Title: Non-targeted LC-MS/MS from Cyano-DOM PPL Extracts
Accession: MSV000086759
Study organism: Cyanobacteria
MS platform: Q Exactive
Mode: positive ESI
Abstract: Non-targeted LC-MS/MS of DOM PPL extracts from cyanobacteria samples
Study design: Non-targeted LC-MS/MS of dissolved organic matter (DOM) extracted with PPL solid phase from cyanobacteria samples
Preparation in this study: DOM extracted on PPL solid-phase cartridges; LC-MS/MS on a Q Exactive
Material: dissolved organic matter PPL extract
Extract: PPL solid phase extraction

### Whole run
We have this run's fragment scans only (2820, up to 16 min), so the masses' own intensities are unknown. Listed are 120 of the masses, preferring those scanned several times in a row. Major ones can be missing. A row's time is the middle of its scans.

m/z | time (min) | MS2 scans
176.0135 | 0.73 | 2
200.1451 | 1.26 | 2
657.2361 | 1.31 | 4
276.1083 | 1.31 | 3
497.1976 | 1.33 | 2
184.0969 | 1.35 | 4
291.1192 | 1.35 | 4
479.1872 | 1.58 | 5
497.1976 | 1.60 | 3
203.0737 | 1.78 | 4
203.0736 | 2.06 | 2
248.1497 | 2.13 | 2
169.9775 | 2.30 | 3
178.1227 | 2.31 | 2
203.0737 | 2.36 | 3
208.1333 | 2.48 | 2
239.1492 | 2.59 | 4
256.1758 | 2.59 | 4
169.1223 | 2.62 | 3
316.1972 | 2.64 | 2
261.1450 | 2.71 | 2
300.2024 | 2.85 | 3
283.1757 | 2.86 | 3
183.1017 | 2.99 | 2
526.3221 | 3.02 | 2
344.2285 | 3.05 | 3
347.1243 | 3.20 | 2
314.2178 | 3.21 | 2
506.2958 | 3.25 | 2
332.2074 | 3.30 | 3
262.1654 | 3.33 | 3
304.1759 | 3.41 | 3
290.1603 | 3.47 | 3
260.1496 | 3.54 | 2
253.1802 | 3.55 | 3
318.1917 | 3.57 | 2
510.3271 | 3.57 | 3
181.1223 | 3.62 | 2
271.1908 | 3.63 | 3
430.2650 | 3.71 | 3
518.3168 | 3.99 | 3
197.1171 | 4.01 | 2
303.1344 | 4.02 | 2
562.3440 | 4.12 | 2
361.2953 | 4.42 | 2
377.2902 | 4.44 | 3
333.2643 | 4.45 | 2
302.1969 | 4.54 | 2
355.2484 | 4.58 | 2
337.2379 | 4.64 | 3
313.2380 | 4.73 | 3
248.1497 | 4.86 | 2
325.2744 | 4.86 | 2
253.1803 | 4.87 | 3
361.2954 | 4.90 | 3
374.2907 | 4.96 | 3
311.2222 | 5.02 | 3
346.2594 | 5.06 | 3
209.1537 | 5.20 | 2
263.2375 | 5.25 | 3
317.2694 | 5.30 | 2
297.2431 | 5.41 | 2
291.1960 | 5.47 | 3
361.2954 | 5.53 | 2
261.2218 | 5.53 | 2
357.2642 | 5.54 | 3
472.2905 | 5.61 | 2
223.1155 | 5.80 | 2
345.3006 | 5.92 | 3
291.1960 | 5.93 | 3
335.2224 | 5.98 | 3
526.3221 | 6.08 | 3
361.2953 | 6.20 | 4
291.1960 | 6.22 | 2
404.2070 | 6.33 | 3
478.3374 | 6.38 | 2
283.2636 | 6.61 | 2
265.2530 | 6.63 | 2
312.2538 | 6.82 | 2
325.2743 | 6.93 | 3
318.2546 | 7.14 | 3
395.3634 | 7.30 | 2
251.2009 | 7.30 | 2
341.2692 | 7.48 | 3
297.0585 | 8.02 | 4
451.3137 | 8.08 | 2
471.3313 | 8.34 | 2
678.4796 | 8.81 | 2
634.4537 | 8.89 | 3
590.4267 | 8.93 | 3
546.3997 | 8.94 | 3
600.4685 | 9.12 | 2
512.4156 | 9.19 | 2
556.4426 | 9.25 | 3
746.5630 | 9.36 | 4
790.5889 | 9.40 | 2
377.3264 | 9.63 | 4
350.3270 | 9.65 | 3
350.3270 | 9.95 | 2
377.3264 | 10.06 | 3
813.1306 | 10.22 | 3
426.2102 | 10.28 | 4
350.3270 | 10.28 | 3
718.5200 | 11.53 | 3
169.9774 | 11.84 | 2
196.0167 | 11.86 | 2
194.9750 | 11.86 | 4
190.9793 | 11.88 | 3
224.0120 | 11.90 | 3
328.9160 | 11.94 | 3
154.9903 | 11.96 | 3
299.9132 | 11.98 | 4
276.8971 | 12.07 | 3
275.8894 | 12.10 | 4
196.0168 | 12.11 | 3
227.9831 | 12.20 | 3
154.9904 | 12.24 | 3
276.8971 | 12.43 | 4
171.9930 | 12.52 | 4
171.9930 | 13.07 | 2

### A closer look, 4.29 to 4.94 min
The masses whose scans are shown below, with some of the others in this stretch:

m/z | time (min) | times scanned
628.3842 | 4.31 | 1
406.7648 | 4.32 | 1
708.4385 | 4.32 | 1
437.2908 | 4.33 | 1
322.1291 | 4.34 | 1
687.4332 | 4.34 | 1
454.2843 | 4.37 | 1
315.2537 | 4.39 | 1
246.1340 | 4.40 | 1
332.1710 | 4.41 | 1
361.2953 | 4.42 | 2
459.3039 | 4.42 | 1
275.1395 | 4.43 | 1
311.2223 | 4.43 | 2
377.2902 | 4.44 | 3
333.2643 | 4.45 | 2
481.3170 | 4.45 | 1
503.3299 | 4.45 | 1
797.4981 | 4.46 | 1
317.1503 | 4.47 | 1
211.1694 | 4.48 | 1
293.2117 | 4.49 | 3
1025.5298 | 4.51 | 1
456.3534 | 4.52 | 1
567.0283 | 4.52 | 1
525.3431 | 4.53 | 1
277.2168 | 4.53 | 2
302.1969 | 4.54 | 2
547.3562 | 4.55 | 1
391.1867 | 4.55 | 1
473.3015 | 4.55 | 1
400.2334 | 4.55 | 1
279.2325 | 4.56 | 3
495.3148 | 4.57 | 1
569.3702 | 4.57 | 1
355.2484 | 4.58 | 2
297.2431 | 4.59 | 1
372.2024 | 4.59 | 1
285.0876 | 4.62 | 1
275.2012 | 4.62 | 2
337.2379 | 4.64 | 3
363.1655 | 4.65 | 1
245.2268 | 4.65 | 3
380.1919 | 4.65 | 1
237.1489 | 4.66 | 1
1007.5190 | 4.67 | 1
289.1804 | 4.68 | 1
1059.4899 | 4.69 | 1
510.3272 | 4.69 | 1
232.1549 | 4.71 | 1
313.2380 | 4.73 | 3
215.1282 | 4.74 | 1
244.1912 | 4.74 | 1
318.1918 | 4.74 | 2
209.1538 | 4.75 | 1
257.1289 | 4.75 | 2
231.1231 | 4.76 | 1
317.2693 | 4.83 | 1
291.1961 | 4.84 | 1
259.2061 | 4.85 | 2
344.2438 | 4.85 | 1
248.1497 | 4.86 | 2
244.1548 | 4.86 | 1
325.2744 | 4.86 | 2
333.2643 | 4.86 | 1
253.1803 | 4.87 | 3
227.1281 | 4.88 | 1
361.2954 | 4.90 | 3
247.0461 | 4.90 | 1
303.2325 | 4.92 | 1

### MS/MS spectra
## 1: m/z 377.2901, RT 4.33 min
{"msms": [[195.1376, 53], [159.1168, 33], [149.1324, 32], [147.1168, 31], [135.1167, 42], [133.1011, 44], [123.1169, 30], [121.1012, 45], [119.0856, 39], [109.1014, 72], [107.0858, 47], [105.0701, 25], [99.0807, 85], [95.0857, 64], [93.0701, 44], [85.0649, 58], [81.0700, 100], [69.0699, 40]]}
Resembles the [M+H]+ spectrum of 13,14-dihydro Prostaglandin F1-alpha (CCCCCC(O)CCC1C(O)CC(O)C1CCCCCCC(=O)O, m/z 359.2792); the precursor differs by +H2O. (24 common, 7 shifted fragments) That gives C20H41O6+. The formula is firmer than the structure.
Peak formulas, by exact mass: m/z 69.0699 C5H9+ | m/z 81.0700 C6H9+ | m/z 85.0649 C5H9O+ | m/z 93.0701 C7H9+ | m/z 95.0857 C7H11+ | m/z 99.0807 C6H11O+ | m/z 105.0701 C8H9+ | m/z 107.0858 C8H11+ | m/z 109.1014 C8H13+ | m/z 119.0856 C9H11+ | m/z 121.1012 C9H13+ | m/z 123.1169 C9H15+ | m/z 133.1011 C10H13+ | m/z 135.1167 C10H15+ | m/z 147.1168 C11H15+ | m/z 149.1324 C11H17+ | m/z 159.1168 C12H15+

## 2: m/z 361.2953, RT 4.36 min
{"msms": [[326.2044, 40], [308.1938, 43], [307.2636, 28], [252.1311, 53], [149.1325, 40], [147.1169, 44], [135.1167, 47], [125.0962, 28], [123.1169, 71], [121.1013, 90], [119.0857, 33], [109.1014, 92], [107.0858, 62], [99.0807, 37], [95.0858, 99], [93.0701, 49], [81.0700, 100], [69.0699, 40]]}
Likely formula C20H40O5 ([M+H]+, ion C20H41O5+). (p = 0.92).
Peak formulas, by exact mass: m/z 69.0699 C5H9+ | m/z 81.0700 C6H9+ | m/z 93.0701 C7H9+ | m/z 95.0858 C7H11+ | m/z 99.0807 C6H11O+ | m/z 107.0858 C8H11+ | m/z 109.1014 C8H13+ | m/z 119.0857 C9H11+ | m/z 121.1013 C9H13+ | m/z 123.1169 C9H15+ | m/z 125.0962 C8H13O+ | m/z 135.1167 C10H15+ | m/z 147.1169 C11H15+ | m/z 149.1325 C11H17+ | m/z 307.2636 C20H35O2+

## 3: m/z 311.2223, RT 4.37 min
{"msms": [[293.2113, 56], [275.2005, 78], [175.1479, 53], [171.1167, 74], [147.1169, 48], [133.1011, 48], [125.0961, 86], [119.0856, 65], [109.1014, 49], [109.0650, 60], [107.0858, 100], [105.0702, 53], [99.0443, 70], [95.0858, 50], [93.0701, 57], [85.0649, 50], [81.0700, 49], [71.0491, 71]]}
The ion is C18H31O4+. (p = 0.96).
Peak formulas, by exact mass: m/z 71.0491 C4H7O+ | m/z 81.0700 C6H9+ | m/z 85.0649 C5H9O+ | m/z 93.0701 C7H9+ | m/z 95.0858 C7H11+ | m/z 99.0443 C5H7O2+ | m/z 105.0702 C8H9+ | m/z 107.0858 C8H11+ | m/z 109.0650 C7H9O+ | m/z 109.1014 C8H13+ | m/z 119.0856 C9H11+ | m/z 125.0961 C8H13O+ | m/z 133.1011 C10H13+ | m/z 147.1169 C11H15+ | m/z 171.1167 C13H15+ | m/z 175.1479 C13H19+ | m/z 275.2005 C18H27O2+ | m/z 293.2113 C18H29O3+

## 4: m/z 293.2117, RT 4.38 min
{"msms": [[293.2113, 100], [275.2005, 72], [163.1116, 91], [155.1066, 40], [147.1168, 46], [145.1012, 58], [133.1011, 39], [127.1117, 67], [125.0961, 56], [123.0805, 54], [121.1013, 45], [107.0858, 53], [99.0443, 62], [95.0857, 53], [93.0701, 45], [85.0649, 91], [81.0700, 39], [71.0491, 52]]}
The ion is C18H29O3+. (p = 1.00).
Peak formulas, by exact mass: m/z 71.0491 C4H7O+ | m/z 81.0700 C6H9+ | m/z 85.0649 C5H9O+ | m/z 93.0701 C7H9+ | m/z 95.0857 C7H11+ | m/z 99.0443 C5H7O2+ | m/z 107.0858 C8H11+ | m/z 121.1013 C9H13+ | m/z 123.0805 C8H11O+ | m/z 125.0961 C8H13O+ | m/z 127.1117 C8H15O+ | m/z 133.1011 C10H13+ | m/z 145.1012 C11H13+ | m/z 147.1168 C11H15+ | m/z 155.1066 C9H15O2+ | m/z 163.1116 C11H15O+ | m/z 275.2005 C18H27O2+ | m/z 293.2113 C18H29O3+ (precursor)

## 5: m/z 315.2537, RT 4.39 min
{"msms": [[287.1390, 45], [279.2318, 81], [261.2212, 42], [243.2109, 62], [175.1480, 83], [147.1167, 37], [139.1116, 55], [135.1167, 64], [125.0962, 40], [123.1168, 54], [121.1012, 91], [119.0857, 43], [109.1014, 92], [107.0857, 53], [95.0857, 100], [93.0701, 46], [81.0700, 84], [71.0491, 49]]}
Likely formula C18H34O4 ([M+H]+, ion C18H35O4+). (p = 0.78).
Peak formulas, by exact mass: m/z 71.0491 C4H7O+ | m/z 81.0700 C6H9+ | m/z 93.0701 C7H9+ | m/z 95.0857 C7H11+ | m/z 107.0857 C8H11+ | m/z 109.1014 C8H13+ | m/z 119.0857 C9H11+ | m/z 121.1012 C9H13+ | m/z 123.1168 C9H15+ | m/z 125.0962 C8H13O+ | m/z 135.1167 C10H15+ | m/z 139.1116 C9H15O+ | m/z 147.1167 C11H15+ | m/z 243.2109 C18H27+ | m/z 261.2212 C18H29O+ | m/z 279.2318 C18H31O2+

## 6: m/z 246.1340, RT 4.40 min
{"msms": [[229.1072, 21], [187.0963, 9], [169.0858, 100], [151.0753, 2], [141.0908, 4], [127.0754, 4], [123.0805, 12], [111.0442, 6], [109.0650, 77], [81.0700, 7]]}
The ion is C11H20NO5+. (p = 1.00).
Peak formulas, by exact mass: m/z 81.0700 C6H9+ | m/z 109.0650 C7H9O+ | m/z 111.0442 C6H7O2+ | m/z 123.0805 C8H11O+ | m/z 141.0908 C8H13O2+ | m/z 169.0858 C9H13O3+ | m/z 187.0963 C9H15O4+ | m/z 229.1072 C11H17O5+

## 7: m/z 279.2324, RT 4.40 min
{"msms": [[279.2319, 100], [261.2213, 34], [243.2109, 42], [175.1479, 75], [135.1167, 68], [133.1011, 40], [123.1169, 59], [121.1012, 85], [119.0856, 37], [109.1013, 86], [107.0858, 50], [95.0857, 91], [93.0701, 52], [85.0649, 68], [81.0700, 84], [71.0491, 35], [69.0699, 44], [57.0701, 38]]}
The ion is C18H31O2+. (p = 1.00).
Peak formulas, by exact mass: m/z 57.0701 C4H9+ | m/z 69.0699 C5H9+ | m/z 71.0491 C4H7O+ | m/z 81.0700 C6H9+ | m/z 85.0649 C5H9O+ | m/z 93.0701 C7H9+ | m/z 95.0857 C7H11+ | m/z 107.0858 C8H11+ | m/z 109.1013 C8H13+ | m/z 119.0856 C9H11+ | m/z 121.1012 C9H13+ | m/z 123.1169 C9H15+ | m/z 133.1011 C10H13+ | m/z 135.1167 C10H15+ | m/z 175.1479 C13H19+ | m/z 243.2109 C18H27+ | m/z 261.2213 C18H29O+ | m/z 279.2319 C18H31O2+ (precursor)

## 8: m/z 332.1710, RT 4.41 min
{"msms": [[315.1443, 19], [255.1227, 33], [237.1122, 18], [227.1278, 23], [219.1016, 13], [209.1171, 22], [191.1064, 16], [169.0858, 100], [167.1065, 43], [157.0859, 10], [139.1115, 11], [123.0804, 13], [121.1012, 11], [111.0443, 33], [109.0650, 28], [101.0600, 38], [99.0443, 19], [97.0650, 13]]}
The ion is C15H26NO7+. (p = 0.98).
Peak formulas, by exact mass: m/z 97.0650 C6H9O+ | m/z 99.0443 C5H7O2+ | m/z 101.0600 C5H9O2+ | m/z 109.0650 C7H9O+ | m/z 111.0443 C6H7O2+ | m/z 121.1012 C9H13+ | m/z 123.0804 C8H11O+ | m/z 139.1115 C9H15O+ | m/z 157.0859 C8H13O3+ | m/z 167.1065 C10H15O2+ | m/z 169.0858 C9H13O3+ | m/z 191.1064 C12H15O2+ | m/z 209.1171 C12H17O3+ | m/z 219.1016 C13H15O3+ | m/z 227.1278 C12H19O4+ | m/z 237.1122 C13H17O4+ | m/z 255.1227 C13H19O5+ | m/z 315.1443 C15H23O7+

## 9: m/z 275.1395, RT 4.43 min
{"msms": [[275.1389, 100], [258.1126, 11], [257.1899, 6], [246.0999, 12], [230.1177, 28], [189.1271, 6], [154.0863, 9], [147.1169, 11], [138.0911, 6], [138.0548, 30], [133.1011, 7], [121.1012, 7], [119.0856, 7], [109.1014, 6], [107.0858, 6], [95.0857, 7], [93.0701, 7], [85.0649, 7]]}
Likely formula C15H18N2O3 ([M+H]+, ion C15H19N2O3+). (p = 0.82).
Peak formulas, by exact mass: m/z 85.0649 C5H9O+ | m/z 93.0701 C7H9+ | m/z 95.0857 C7H11+ | m/z 107.0858 C8H11+ | m/z 109.1014 C8H13+ | m/z 119.0856 C9H11+ | m/z 121.1012 C9H13+ | m/z 133.1011 C10H13+ | m/z 138.0548 C7H8NO2+ | m/z 138.0911 C8H12NO+ | m/z 147.1169 C11H15+ | m/z 154.0863 C8H12NO2+ | m/z 189.1271 C13H17O+ | m/z 230.1177 C14H16NO2+ | m/z 246.0999 C13H14N2O3+• | m/z 258.1126 C15H16NO3+ | m/z 275.1389 C15H19N2O3+ (precursor)

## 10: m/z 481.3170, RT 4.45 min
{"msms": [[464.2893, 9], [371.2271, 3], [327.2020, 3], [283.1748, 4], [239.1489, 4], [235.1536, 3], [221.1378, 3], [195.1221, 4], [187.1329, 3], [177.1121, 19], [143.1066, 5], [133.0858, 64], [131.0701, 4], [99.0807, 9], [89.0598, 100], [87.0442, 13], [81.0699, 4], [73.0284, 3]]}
Formula only (level 4): ion C27H45O7+; adduct uncertain.
Peak formulas, by exact mass: m/z 81.0699 C6H9+ | m/z 87.0442 C4H7O2+ | m/z 99.0807 C6H11O+ | m/z 131.0701 C6H11O3+ | m/z 143.1066 C8H15O2+ | m/z 239.1489 C10H23O6+ | m/z 283.1748 C12H27O7+

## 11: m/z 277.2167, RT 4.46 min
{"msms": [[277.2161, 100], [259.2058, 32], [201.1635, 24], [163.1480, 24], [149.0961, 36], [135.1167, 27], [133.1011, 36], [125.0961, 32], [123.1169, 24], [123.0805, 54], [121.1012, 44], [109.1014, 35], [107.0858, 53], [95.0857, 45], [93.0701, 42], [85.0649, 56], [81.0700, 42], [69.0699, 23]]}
The ion is C18H29O2+. (p = 1.00).
Peak formulas, by exact mass: m/z 69.0699 C5H9+ | m/z 81.0700 C6H9+ | m/z 85.0649 C5H9O+ | m/z 93.0701 C7H9+ | m/z 95.0857 C7H11+ | m/z 107.0858 C8H11+ | m/z 109.1014 C8H13+ | m/z 121.1012 C9H13+ | m/z 123.0805 C8H11O+ | m/z 123.1169 C9H15+ | m/z 125.0961 C8H13O+ | m/z 133.1011 C10H13+ | m/z 135.1167 C10H15+ | m/z 149.0961 C10H13O+ | m/z 163.1480 C12H19+ | m/z 201.1635 C15H21+ | m/z 259.2058 C18H27O+ | m/z 277.2161 C18H29O2+ (precursor)

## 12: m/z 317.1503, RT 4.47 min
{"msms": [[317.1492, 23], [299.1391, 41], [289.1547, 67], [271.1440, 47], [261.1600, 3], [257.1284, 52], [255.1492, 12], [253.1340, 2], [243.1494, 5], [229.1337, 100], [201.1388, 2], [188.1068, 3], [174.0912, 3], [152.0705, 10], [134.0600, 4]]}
Likely formula C17H20N2O4 ([M+H]+, ion C17H21N2O4+). (p = 0.86). Likely class: Tetrapyrroles and derivatives.
Peak formulas, by exact mass: m/z 134.0600 C8H8NO+ | m/z 152.0705 C8H10NO2+ | m/z 229.1337 C14H17N2O+ | m/z 243.1494 C15H19N2O+ | m/z 255.1492 C16H19N2O+ | m/z 257.1284 C15H17N2O2+ | m/z 271.1440 C16H19N2O2+ | m/z 289.1547 C16H21N2O3+ | m/z 299.1391 C17H19N2O3+ | m/z 317.1492 C17H21N2O4+ (precursor)
Chance of each structure for C17H20N2O4 [M+H]+: CCC1=C(C)C(=O)NC1=Cc1[nH]c(C=O)c(CCC(=O)O)c1C (in silico) (11%) | CCC1=C(C)C(=Cc2[nH]c(C=O)c(CCC(=O)O)c2C)NC1=O (in silico) (5%) | other (84%)

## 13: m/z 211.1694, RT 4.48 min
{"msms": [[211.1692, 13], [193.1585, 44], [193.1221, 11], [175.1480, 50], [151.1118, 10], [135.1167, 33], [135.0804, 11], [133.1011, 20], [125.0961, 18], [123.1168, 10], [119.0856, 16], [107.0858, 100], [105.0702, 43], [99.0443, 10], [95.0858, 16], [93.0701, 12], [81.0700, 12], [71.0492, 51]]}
The ion is C13H23O2+. (p = 1.00).
Peak formulas, by exact mass: m/z 71.0492 C4H7O+ | m/z 81.0700 C6H9+ | m/z 93.0701 C7H9+ | m/z 95.0858 C7H11+ | m/z 99.0443 C5H7O2+ | m/z 105.0702 C8H9+ | m/z 107.0858 C8H11+ | m/z 123.1168 C9H15+ | m/z 125.0961 C8H13O+ | m/z 133.1011 C10H13+ | m/z 135.1167 C10H15+ | m/z 151.1118 C10H15O+ | m/z 175.1480 C13H19+ | m/z 193.1585 C13H21O+ | m/z 211.1692 C13H23O2+ (precursor)

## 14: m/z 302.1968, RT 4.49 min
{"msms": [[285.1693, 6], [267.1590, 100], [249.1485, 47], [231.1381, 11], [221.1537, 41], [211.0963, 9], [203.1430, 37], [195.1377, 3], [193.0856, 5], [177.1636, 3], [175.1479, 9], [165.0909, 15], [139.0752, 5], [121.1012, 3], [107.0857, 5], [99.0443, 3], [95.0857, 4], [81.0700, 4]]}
The ion is C15H28NO5+. (p = 1.00).
Peak formulas, by exact mass: m/z 81.0700 C6H9+ | m/z 107.0857 C8H11+ | m/z 139.0752 C8H11O2+ | m/z 165.0909 C10H13O2+ | m/z 175.1479 C13H19+ | m/z 203.1430 C14H19O+ | m/z 221.1537 C14H21O2+ | m/z 231.1381 C15H19O2+ | m/z 249.1485 C15H21O3+ | m/z 267.1590 C15H23O4+ | m/z 285.1693 C15H25O5+

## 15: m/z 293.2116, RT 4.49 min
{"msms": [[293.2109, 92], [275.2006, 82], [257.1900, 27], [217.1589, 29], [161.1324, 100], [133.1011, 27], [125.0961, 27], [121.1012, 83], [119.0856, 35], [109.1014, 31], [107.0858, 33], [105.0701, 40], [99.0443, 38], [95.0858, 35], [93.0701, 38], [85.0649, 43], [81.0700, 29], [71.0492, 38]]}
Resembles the [M+H]+ spectrum of Dihydrotestosterone (CC12CCC3C(CCC4CC(=O)CCC43C)C1CCC2O, m/z 291.2319); the precursor differs by +O -CH2. (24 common, 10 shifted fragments) Ion C18H29O3+, neutral C18H28O3. The formula is firmer than the structure.
Peak formulas, by exact mass: m/z 71.0492 C4H7O+ | m/z 81.0700 C6H9+ | m/z 85.0649 C5H9O+ | m/z 93.0701 C7H9+ | m/z 95.0858 C7H11+ | m/z 99.0443 C5H7O2+ | m/z 105.0701 C8H9+ | m/z 107.0858 C8H11+ | m/z 109.1014 C8H13+ | m/z 119.0856 C9H11+ | m/z 121.1012 C9H13+ | m/z 125.0961 C8H13O+ | m/z 133.1011 C10H13+ | m/z 161.1324 C12H17+ | m/z 217.1589 C15H21O+ | m/z 257.1900 C18H25O+ | m/z 275.2006 C18H27O2+ | m/z 293.2109 C18H29O3+ (precursor)

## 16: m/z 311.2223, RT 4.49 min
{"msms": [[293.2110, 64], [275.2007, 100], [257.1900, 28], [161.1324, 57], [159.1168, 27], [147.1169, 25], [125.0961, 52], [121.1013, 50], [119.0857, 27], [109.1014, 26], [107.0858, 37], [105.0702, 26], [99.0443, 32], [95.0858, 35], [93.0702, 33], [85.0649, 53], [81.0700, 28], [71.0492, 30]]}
The ion is C18H31O4+. (p = 1.00).
Peak formulas, by exact mass: m/z 71.0492 C4H7O+ | m/z 81.0700 C6H9+ | m/z 85.0649 C5H9O+ | m/z 93.0702 C7H9+ | m/z 95.0858 C7H11+ | m/z 99.0443 C5H7O2+ | m/z 105.0702 C8H9+ | m/z 107.0858 C8H11+ | m/z 109.1014 C8H13+ | m/z 119.0857 C9H11+ | m/z 121.1013 C9H13+ | m/z 125.0961 C8H13O+ | m/z 147.1169 C11H15+ | m/z 159.1168 C12H15+ | m/z 161.1324 C12H17+ | m/z 257.1900 C18H25O+ | m/z 275.2007 C18H27O2+ | m/z 293.2110 C18H29O3+

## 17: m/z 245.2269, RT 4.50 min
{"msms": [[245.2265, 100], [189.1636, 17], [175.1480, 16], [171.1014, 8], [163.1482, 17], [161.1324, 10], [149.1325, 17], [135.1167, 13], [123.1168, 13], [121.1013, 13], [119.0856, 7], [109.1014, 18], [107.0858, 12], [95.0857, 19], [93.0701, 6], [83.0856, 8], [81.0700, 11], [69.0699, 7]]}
The ion is C18H29+. (p = 1.00).
Peak formulas, by exact mass: m/z 69.0699 C5H9+ | m/z 81.0700 C6H9+ | m/z 83.0856 C6H11+ | m/z 93.0701 C7H9+ | m/z 95.0857 C7H11+ | m/z 107.0858 C8H11+ | m/z 109.1014 C8H13+ | m/z 119.0856 C9H11+ | m/z 121.1013 C9H13+ | m/z 123.1168 C9H15+ | m/z 135.1167 C10H15+ | m/z 149.1325 C11H17+ | m/z 161.1324 C12H17+ | m/z 163.1482 C12H19+ | m/z 175.1480 C13H19+ | m/z 189.1636 C14H21+ | m/z 245.2265 C18H29+ (precursor)

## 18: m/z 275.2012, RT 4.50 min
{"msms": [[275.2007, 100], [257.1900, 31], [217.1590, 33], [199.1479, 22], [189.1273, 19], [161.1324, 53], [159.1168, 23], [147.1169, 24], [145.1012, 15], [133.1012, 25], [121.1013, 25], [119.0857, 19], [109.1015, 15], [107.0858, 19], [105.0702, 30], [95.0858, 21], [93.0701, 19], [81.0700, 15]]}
The ion is C18H27O2+. (p = 1.00).
Peak formulas, by exact mass: m/z 81.0700 C6H9+ | m/z 93.0701 C7H9+ | m/z 95.0858 C7H11+ | m/z 105.0702 C8H9+ | m/z 107.0858 C8H11+ | m/z 109.1015 C8H13+ | m/z 119.0857 C9H11+ | m/z 121.1013 C9H13+ | m/z 133.1012 C10H13+ | m/z 145.1012 C11H13+ | m/z 147.1169 C11H15+ | m/z 159.1168 C12H15+ | m/z 161.1324 C12H17+ | m/z 189.1273 C13H17O+ | m/z 199.1479 C15H19+ | m/z 217.1590 C15H21O+ | m/z 257.1900 C18H25O+ | m/z 275.2007 C18H27O2+ (precursor)

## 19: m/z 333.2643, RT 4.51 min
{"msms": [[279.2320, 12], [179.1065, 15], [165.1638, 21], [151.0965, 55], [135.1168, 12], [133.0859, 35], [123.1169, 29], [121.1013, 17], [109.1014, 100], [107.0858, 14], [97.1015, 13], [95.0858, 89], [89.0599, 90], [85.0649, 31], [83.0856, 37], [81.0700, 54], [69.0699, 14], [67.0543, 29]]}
Best ion formula, uncertain: C18H37O5+. (p = 0.84).
Peak formulas, by exact mass: m/z 67.0543 C5H7+ | m/z 69.0699 C5H9+ | m/z 81.0700 C6H9+ | m/z 83.0856 C6H11+ | m/z 85.0649 C5H9O+ | m/z 95.0858 C7H11+ | m/z 97.1015 C7H13+ | m/z 107.0858 C8H11+ | m/z 109.1014 C8H13+ | m/z 121.1013 C9H13+ | m/z 123.1169 C9H15+ | m/z 135.1168 C10H15+ | m/z 151.0965 C6H15O4+ | m/z 165.1638 C12H21+ | m/z 179.1065 C11H15O2+ | m/z 279.2320 C18H31O2+

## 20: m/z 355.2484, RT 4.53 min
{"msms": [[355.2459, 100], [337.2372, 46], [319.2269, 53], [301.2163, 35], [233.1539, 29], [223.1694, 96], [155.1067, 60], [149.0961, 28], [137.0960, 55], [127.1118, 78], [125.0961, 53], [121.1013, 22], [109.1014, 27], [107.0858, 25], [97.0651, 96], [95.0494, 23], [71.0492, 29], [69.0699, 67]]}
The ion is C20H35O5+. (p = 0.99).
Peak formulas, by exact mass: m/z 69.0699 C5H9+ | m/z 71.0492 C4H7O+ | m/z 95.0494 C6H7O+ | m/z 97.0651 C6H9O+ | m/z 107.0858 C8H11+ | m/z 109.1014 C8H13+ | m/z 121.1013 C9H13+ | m/z 125.0961 C8H13O+ | m/z 127.1118 C8H15O+ | m/z 137.0960 C9H13O+ | m/z 149.0961 C10H13O+ | m/z 155.1067 C9H15O2+ | m/z 223.1694 C14H23O2+ | m/z 301.2163 C20H29O2+ | m/z 319.2269 C20H31O3+ | m/z 337.2372 C20H33O4+ | m/z 355.2459 C20H35O5+ (precursor)

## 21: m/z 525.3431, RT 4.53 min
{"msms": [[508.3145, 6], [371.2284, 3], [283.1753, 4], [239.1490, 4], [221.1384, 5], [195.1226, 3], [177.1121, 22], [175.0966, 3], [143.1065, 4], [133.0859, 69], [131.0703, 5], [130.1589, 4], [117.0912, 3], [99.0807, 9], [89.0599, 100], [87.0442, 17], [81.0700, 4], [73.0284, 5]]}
The ion is best explained as C29H49O8+.
Peak formulas, by exact mass: m/z 73.0284 C3H5O2+ | m/z 81.0700 C6H9+ | m/z 87.0442 C4H7O2+ | m/z 99.0807 C6H11O+ | m/z 131.0703 C6H11O3+ | m/z 143.1065 C8H15O2+ | m/z 283.1753 C12H27O7+

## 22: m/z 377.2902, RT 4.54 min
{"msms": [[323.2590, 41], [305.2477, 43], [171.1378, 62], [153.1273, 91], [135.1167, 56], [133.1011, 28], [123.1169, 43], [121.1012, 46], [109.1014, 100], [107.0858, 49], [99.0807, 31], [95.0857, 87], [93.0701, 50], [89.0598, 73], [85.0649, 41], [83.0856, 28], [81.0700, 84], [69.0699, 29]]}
The ion is C20H41O6+. (p = 0.92).
Peak formulas, by exact mass: m/z 69.0699 C5H9+ | m/z 81.0700 C6H9+ | m/z 83.0856 C6H11+ | m/z 85.0649 C5H9O+ | m/z 89.0598 C4H9O2+ | m/z 93.0701 C7H9+ | m/z 95.0857 C7H11+ | m/z 99.0807 C6H11O+ | m/z 107.0858 C8H11+ | m/z 109.1014 C8H13+ | m/z 121.1012 C9H13+ | m/z 123.1169 C9H15+ | m/z 133.1011 C10H13+ | m/z 135.1167 C10H15+ | m/z 153.1273 C10H17O+ | m/z 171.1378 C10H19O2+ | m/z 305.2477 C20H33O2+ | m/z 323.2590 C20H35O3+

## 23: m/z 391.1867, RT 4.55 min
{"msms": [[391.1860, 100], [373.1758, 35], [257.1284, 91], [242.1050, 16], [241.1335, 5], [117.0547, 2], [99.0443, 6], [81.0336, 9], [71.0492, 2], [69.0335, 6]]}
Likely formula C20H26N2O6 ([M+H]+, ion C20H27N2O6+). (p = 0.77).
Peak formulas, by exact mass: m/z 69.0335 C4H5O+ | m/z 81.0336 C5H5O+ | m/z 99.0443 C5H7O2+ | m/z 241.1335 C15H17N2O+ | m/z 242.1050 C14H14N2O2+• | m/z 257.1284 C15H17N2O2+ | m/z 373.1758 C20H25N2O5+ | m/z 391.1860 C20H27N2O6+ (precursor)

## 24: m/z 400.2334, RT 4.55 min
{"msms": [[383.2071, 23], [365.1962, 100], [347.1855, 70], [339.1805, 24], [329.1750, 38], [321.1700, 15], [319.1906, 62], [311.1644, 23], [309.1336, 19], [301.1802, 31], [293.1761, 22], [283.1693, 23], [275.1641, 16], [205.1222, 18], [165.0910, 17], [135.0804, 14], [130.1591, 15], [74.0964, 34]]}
The ion is C20H34NO7+. (p = 0.99).
Peak formulas, by exact mass: m/z 135.0804 C9H11O+ | m/z 165.0910 C10H13O2+ | m/z 205.1222 C13H17O2+ | m/z 275.1641 C17H23O3+ | m/z 283.1693 C19H23O2+ | m/z 301.1802 C19H25O3+ | m/z 311.1644 C20H23O3+ | m/z 319.1906 C19H27O4+ | m/z 321.1700 C18H25O5+ | m/z 329.1750 C20H25O4+ | m/z 339.1805 C18H27O6+ | m/z 347.1855 C20H27O5+ | m/z 365.1962 C20H29O6+ | m/z 383.2071 C20H31O7+

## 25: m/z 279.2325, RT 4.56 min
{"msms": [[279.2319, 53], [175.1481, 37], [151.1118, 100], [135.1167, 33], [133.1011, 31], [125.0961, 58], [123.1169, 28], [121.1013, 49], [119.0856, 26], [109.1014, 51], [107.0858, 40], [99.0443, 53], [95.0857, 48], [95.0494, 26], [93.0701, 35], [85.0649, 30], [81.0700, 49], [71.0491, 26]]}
The ion is C18H31O2+. (p = 1.00).
Peak formulas, by exact mass: m/z 71.0491 C4H7O+ | m/z 81.0700 C6H9+ | m/z 85.0649 C5H9O+ | m/z 93.0701 C7H9+ | m/z 95.0494 C6H7O+ | m/z 95.0857 C7H11+ | m/z 99.0443 C5H7O2+ | m/z 107.0858 C8H11+ | m/z 109.1014 C8H13+ | m/z 119.0856 C9H11+ | m/z 121.1013 C9H13+ | m/z 123.1169 C9H15+ | m/z 125.0961 C8H13O+ | m/z 133.1011 C10H13+ | m/z 135.1167 C10H15+ | m/z 151.1118 C10H15O+ | m/z 175.1481 C13H19+ | m/z 279.2319 C18H31O2+ (precursor)

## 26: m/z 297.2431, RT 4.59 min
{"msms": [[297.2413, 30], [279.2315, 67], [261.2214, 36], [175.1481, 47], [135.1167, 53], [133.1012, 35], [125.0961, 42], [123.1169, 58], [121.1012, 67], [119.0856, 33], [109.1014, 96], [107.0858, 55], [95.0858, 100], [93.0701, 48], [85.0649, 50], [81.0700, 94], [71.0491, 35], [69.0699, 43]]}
The ion is C18H33O3+. (p = 1.00).
Peak formulas, by exact mass: m/z 69.0699 C5H9+ | m/z 71.0491 C4H7O+ | m/z 81.0700 C6H9+ | m/z 85.0649 C5H9O+ | m/z 93.0701 C7H9+ | m/z 95.0858 C7H11+ | m/z 107.0858 C8H11+ | m/z 109.1014 C8H13+ | m/z 119.0856 C9H11+ | m/z 121.1012 C9H13+ | m/z 123.1169 C9H15+ | m/z 125.0961 C8H13O+ | m/z 133.1012 C10H13+ | m/z 135.1167 C10H15+ | m/z 261.2214 C18H29O+ | m/z 279.2315 C18H31O2+ | m/z 297.2413 C18H33O3+ (precursor)

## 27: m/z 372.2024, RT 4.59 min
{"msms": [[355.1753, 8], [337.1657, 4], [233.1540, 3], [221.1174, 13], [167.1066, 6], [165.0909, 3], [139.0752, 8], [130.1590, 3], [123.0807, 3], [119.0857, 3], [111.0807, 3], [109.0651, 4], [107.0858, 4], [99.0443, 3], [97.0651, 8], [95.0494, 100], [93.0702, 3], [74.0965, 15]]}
The ion is C18H30NO7+. (p = 0.99).
Peak formulas, by exact mass: m/z 95.0494 C6H7O+ | m/z 97.0651 C6H9O+ | m/z 139.0752 C8H11O2+ | m/z 167.1066 C10H15O2+ | m/z 221.1174 C13H17O3+ | m/z 355.1753 C18H27O7+

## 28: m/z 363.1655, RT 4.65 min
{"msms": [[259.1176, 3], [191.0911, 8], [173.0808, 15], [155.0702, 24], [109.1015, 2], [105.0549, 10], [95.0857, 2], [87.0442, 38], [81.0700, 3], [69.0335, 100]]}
Likely CC(O)CC(=O)OC(C)CC(=O)OC(C)CC(=O)OC(C)CC(=O)O (C16H26O9, [M+H]+). (p = 0.71). Likely class: Carboxylic acids and derivatives.
Peak formulas, by exact mass: m/z 69.0335 C4H5O+ | m/z 87.0442 C4H7O2+ | m/z 105.0549 C4H9O3+ | m/z 155.0702 C8H11O3+ | m/z 173.0808 C8H13O4+ | m/z 191.0911 C8H15O5+
Chance of each structure for C16H26O9 [M+H]+: CC(O)CC(=O)OC(C)CC(=O)OC(C)CC(=O)OC(C)CC(=O)O (71%) | other (29%)

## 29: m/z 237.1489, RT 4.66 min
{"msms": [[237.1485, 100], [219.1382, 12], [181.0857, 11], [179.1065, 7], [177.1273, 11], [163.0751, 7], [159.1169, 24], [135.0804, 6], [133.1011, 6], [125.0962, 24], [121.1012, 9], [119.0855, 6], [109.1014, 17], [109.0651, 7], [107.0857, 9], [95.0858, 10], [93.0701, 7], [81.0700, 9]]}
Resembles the [M+H]+ spectrum of Walleminone (C=C1CC(O)C(O)C(C)C(=O)CC2C1CC2(C)C, m/z 253.1798); the precursor differs by -CH4. 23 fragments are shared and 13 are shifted. Formula C14H20O3, [M+H]+. The formula is firmer than the structure.
Peak formulas, by exact mass: m/z 81.0700 C6H9+ | m/z 93.0701 C7H9+ | m/z 95.0858 C7H11+ | m/z 107.0857 C8H11+ | m/z 109.0651 C7H9O+ | m/z 109.1014 C8H13+ | m/z 119.0855 C9H11+ | m/z 121.1012 C9H13+ | m/z 125.0962 C8H13O+ | m/z 133.1011 C10H13+ | m/z 135.0804 C9H11O+ | m/z 159.1169 C12H15+ | m/z 163.0751 C10H11O2+ | m/z 177.1273 C12H17O+ | m/z 179.1065 C11H15O2+ | m/z 181.0857 C10H13O3+ | m/z 219.1382 C14H19O2+ | m/z 237.1485 C14H21O3+ (precursor)

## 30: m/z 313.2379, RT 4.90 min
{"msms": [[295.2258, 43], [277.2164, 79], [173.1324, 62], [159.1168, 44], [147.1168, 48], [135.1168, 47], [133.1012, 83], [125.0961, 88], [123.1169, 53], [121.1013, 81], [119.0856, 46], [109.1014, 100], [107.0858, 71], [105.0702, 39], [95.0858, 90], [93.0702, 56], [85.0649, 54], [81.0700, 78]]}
The ion is C18H33O4+. (p = 1.00).
Peak formulas, by exact mass: m/z 81.0700 C6H9+ | m/z 85.0649 C5H9O+ | m/z 93.0702 C7H9+ | m/z 95.0858 C7H11+ | m/z 105.0702 C8H9+ | m/z 107.0858 C8H11+ | m/z 109.1014 C8H13+ | m/z 119.0856 C9H11+ | m/z 121.1013 C9H13+ | m/z 123.1169 C9H15+ | m/z 125.0961 C8H13O+ | m/z 133.1012 C10H13+ | m/z 135.1168 C10H15+ | m/z 147.1168 C11H15+ | m/z 159.1168 C12H15+ | m/z 277.2164 C18H29O2+

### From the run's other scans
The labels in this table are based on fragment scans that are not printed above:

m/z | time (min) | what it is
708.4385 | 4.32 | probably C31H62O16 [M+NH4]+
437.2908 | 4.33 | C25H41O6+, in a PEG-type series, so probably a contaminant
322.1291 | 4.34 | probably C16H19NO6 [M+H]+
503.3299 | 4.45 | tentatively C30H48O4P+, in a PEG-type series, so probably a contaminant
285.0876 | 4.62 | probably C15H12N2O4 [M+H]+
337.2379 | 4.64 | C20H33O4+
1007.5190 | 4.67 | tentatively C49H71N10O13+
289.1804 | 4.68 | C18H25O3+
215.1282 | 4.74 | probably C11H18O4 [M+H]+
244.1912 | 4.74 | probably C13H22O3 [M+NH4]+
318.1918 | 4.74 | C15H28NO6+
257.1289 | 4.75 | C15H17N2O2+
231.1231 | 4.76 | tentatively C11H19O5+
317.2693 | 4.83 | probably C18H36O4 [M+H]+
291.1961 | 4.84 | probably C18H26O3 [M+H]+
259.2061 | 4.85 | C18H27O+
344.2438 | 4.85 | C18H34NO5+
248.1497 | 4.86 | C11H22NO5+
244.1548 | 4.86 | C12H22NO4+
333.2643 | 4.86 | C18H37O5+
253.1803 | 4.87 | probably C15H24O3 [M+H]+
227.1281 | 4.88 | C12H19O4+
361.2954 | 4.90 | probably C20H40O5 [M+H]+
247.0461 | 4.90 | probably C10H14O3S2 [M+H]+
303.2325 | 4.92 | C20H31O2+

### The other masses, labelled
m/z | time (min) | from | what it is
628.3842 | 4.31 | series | probably an ethoxylated polymer, in a series with steps of C2H4O
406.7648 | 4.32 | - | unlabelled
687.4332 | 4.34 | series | probably an ethoxylated polymer, in a series with steps of C2H4O
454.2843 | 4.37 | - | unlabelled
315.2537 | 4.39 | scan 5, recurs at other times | probably C18H34O4 [M+H]+ (perhaps background, or a peak's tail)
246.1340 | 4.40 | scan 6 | C11H20NO5+
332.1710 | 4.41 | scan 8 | C15H26NO7+
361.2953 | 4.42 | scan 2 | probably C20H40O5 [M+H]+
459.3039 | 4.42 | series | probably an ethoxylated polymer, in a series with steps of C2H4O
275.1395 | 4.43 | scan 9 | probably C15H18N2O3 [M+H]+
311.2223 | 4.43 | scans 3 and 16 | C18H31O4+
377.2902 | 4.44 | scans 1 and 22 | C20H41O6+
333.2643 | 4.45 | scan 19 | tentatively C18H37O5+
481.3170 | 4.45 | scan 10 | C27H45O7+, in a PEG-type series, so probably a contaminant
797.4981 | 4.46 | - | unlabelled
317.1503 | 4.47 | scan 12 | probably C17H20N2O4 [M+H]+
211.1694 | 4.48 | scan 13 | C13H23O2+
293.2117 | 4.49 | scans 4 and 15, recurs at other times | probably C18H28O3 [M+H]+ (perhaps background, or a peak's tail)
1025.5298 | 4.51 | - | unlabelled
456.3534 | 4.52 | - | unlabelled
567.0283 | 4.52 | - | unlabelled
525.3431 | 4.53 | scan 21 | C29H49O8+, in a PEG-type series, so probably a contaminant
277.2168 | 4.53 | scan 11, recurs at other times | C18H29O2+ (perhaps background, or a peak's tail)
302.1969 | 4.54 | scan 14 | C15H28NO5+
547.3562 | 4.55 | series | probably an ethoxylated polymer, in a series with steps of C2H4O
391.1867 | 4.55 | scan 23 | probably C20H26N2O6 [M+H]+
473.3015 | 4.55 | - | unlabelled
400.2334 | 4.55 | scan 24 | C20H34NO7+
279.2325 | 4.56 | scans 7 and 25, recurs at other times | C18H31O2+ (perhaps background, or a peak's tail)
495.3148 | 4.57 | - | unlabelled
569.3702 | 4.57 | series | probably an ethoxylated polymer, in a series with steps of C2H4O
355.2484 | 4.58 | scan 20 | C20H35O5+
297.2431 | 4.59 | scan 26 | C18H33O3+
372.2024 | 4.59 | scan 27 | C18H30NO7+
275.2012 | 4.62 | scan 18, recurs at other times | C18H27O2+ (perhaps background, or a peak's tail)
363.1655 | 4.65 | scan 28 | likely CC(O)CC(=O)OC(C)CC(=O)OC(C)CC(=O)OC(C)CC(=O)O, C16H26O9 [M+H]+
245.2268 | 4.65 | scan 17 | C18H29+
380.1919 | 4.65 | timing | probably [M+NH4]+ of the molecule that gives 363.1655 (C16H26O9)
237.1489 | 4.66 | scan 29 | probably C14H20O3 [M+H]+
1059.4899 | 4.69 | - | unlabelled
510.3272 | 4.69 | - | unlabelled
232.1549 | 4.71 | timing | probably [M+NH4]+ of the molecule that gives 215.1282 (C11H18O4)
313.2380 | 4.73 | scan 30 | C18H33O4+
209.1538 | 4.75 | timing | probably [M+H-H2O]+ of the molecule that gives 244.1912 (C13H22O3)
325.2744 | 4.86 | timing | probably [M+H-2H2O]+ of the molecule that gives 361.2954 (C20H40O5)

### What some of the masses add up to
- At 4.65 min, 2 masses probably come from one molecule, likely CC(O)CC(=O)OC(C)CC(=O)OC(C)CC(=O)OC(C)CC(=O)O (C16H26O9): 363.1655 [M+H]+ and 380.1919 [M+NH4]+.
- At 4.74 min, 2 masses probably come from one molecule, C11H18O4: 215.1282 [M+H]+ and 232.1549 [M+NH4]+.
- At 4.74 min, 2 masses probably come from one molecule, C13H22O3: 244.1912 [M+NH4]+ and 209.1538 [M+H-H2O]+.
- At 4.90 min, 2 masses probably come from one molecule, C20H40O5: 361.2954 [M+H]+ and 325.2744 [M+H-2H2O]+.